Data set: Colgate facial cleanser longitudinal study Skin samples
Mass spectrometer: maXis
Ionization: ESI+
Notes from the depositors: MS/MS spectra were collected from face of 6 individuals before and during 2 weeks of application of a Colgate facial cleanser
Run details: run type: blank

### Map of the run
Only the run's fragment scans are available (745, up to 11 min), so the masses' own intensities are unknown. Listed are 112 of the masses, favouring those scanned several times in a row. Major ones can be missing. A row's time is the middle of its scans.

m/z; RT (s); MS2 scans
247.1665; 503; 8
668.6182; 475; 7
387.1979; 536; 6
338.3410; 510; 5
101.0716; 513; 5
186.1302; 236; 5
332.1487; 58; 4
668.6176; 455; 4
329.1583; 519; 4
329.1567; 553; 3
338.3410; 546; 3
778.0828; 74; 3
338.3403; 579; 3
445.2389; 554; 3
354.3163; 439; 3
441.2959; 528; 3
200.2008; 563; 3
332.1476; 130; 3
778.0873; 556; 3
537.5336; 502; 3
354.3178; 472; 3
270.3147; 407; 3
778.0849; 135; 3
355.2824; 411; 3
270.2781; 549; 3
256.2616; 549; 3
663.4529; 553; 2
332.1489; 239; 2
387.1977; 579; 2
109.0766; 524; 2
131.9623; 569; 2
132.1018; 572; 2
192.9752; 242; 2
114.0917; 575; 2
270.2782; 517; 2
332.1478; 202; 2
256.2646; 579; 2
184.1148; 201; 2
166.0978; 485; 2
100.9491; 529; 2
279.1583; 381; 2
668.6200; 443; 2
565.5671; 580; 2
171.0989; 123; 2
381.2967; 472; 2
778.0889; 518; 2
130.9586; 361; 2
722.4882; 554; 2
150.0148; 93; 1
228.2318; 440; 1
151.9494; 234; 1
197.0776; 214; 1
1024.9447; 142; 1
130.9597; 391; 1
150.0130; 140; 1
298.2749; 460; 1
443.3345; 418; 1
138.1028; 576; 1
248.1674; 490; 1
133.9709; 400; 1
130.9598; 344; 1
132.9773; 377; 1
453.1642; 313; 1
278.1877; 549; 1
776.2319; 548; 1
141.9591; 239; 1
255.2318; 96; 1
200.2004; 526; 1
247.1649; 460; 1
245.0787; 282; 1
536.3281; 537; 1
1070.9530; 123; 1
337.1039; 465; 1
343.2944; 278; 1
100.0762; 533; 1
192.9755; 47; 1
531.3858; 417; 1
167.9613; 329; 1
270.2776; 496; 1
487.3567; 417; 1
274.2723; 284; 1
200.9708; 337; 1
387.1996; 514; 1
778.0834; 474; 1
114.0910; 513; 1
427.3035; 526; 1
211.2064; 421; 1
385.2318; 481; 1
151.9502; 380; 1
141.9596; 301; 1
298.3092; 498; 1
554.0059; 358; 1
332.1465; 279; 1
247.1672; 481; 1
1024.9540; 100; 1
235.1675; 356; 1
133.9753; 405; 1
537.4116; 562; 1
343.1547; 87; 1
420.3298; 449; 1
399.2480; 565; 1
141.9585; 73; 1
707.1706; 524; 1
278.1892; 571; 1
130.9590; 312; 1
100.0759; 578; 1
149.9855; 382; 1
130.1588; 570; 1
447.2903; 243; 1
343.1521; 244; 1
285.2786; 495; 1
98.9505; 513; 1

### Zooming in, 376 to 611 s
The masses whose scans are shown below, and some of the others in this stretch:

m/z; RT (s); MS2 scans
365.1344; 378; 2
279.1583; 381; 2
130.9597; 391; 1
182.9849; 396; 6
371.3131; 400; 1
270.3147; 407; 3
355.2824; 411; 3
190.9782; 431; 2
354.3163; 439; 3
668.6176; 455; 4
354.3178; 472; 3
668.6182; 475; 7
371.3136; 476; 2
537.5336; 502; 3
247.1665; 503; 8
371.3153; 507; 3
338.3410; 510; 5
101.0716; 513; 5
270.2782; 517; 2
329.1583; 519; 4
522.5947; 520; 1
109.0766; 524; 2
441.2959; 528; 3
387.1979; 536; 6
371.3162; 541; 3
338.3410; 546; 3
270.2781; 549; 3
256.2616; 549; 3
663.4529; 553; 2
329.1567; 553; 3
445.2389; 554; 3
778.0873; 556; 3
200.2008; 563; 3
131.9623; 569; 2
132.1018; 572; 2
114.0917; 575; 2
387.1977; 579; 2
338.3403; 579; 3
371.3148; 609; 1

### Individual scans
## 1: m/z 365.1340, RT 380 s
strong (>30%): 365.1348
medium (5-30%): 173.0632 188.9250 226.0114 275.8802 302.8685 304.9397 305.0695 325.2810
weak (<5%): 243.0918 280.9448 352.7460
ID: Tentative composition C20H22NaO5+. This ion alone may not settle the call.

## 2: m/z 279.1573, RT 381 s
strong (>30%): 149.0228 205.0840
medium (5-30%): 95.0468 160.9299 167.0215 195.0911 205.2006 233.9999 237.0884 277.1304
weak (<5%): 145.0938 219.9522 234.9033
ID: Tentatively Dibutyl phthalate, CCCCOC(=O)c1ccccc1C(=O)OCCCC or a related isomer (C16H22O4, [M+H]+). Estimated probability 0.60.
Structure candidates for C16H22O4 [M+H]+, most likely first: 0.39 Dibutyl phthalate, CCCCOC(=O)c1ccccc1C(=O)OCCCC | 0.10 Butyl isobutyl phthalate, CCCCOC(=O)c1ccccc1C(=O)OCC(C)C | 0.51 something else

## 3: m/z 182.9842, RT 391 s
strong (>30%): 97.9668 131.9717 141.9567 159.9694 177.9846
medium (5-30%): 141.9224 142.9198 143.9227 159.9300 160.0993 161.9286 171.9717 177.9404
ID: Reads as inorganic or metal-containing ion. This scan alone may not settle the call. Estimated probability 0.77.

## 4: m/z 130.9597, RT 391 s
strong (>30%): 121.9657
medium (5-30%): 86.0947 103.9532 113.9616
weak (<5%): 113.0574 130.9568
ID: Reads as inorganic or metal-containing ion. Estimated probability 0.80.

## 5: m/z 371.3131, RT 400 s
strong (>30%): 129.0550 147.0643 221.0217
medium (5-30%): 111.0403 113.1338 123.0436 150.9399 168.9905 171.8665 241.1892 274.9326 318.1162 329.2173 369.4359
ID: Tentative composition C22H43O4+.

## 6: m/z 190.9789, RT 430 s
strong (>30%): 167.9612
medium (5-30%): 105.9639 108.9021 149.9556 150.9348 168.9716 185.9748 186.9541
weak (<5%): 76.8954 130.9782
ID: Reads as inorganic or metal-containing ion. Estimated probability 0.80.

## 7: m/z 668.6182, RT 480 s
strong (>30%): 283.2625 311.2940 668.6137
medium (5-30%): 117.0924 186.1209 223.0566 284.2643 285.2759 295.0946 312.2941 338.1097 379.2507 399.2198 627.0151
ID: Tentative composition C41H82NO5+. This scan alone may not settle the call. Estimated probability 0.81.

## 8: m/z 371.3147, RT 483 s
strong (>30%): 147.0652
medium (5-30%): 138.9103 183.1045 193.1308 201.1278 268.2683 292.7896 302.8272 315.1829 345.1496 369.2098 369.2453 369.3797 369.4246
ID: Tentative composition C22H43O4+. Some main peaks are unassigned, so the spectrum may be mixed.

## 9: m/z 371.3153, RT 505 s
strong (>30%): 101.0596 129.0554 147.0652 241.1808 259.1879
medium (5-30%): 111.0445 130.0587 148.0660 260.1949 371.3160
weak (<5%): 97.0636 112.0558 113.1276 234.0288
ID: Assigned ions: 259.1879 C14H27O4+, 241.1808 C14H25O3+, 147.0652 C6H11O4+, 129.0554 C6H9O3+. Ion C22H43O4+, likely [M+H]+ of C22H42O4; structure open. Estimated probability 0.96. Class: Fatty Acyls.

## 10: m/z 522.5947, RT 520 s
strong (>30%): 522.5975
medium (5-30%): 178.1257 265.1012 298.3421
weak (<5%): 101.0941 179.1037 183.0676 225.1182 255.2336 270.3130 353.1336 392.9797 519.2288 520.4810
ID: Tentative composition C36H76N+.

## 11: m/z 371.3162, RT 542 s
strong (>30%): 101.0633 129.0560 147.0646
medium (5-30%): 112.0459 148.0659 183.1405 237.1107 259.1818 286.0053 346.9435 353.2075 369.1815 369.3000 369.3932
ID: Tentative composition C22H43O4+. Some main peaks are unassigned, so the spectrum may be mixed.

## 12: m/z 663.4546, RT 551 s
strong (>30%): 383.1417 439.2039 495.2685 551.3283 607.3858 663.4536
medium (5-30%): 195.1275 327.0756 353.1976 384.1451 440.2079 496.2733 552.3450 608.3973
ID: Formula C42H63O4P, ion [M+H]+. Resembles Tris(2,4-di-tert-butylphenyl)phosphate (CC(C)(C)c1ccc(OP(=O)(Oc2ccc(C(C)(C)C)cc2C(C)(C)C)Oc2ccc(C(C)(C)C)cc2C(C)(C)C)c(C(C)(C)C)c1) but not peak for peak; possibly an isomer.

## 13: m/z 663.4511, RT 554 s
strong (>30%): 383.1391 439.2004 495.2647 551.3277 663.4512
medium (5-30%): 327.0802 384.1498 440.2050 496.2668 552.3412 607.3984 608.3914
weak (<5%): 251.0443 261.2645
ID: [M+H]+ of C42H63O4P. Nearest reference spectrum Tris(2,4-di-tert-butylphenyl)phosphate, CC(C)(C)c1ccc(OP(=O)(Oc2ccc(C(C)(C)C)cc2C(C)(C)C)Oc2ccc(C(C)(C)C)cc2C(C)(C)C)c(C(C)(C)C)c1; the fit is partial, so an isomer is as likely.

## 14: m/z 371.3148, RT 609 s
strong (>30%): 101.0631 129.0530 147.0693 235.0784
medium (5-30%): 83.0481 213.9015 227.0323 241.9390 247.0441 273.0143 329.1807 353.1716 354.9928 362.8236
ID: Tentative composition C22H43O4+. Some main peaks are unassigned, so the spectrum may be mixed.

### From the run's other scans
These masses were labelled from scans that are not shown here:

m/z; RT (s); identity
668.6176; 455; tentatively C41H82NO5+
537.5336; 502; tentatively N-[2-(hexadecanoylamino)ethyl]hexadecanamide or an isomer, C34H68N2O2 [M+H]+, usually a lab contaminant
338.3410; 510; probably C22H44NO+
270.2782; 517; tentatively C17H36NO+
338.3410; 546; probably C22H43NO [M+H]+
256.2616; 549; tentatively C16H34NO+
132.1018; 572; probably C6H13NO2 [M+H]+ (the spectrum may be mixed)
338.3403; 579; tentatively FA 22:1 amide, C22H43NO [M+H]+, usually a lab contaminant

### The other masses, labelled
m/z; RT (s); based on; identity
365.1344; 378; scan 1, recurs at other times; tentatively C20H22NaO5+ (perhaps background, or a peak's tail)
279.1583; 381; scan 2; tentatively Dibutyl phthalate or an isomer, C16H22O4 [M+H]+, usually a lab contaminant
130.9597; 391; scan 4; probably an inorganic or metal-containing ion
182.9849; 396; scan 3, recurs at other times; probably an inorganic or metal-containing ion (perhaps background, or a peak's tail)
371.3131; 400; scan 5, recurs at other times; tentatively C22H43O4+ (perhaps background, or a peak's tail)
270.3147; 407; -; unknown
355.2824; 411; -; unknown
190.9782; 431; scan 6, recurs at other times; probably an inorganic or metal-containing ion (perhaps background, or a peak's tail)
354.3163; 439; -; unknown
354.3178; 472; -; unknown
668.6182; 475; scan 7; tentatively C41H82NO5+
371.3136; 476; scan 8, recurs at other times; tentatively C22H43O4+ (the spectrum may be mixed) (perhaps background, or a peak's tail)
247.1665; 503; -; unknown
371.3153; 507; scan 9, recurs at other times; probably C22H42O4 [M+H]+ (perhaps background, or a peak's tail)
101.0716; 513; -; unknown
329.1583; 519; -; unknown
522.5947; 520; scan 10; tentatively C36H76N+
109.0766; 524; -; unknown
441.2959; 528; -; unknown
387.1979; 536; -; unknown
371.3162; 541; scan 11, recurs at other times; tentatively C22H43O4+ (the spectrum may be mixed) (perhaps background, or a peak's tail)
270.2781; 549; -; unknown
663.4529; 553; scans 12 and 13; tentatively Tris(2,4-di-tert-butylphenyl)phosphate or an isomer, C42H63O4P [M+H]+, usually a lab contaminant
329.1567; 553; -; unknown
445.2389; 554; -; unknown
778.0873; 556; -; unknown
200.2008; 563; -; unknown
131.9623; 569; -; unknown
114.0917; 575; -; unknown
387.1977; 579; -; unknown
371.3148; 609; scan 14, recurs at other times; tentatively C22H43O4+ (the spectrum may be mixed) (perhaps background, or a peak's tail)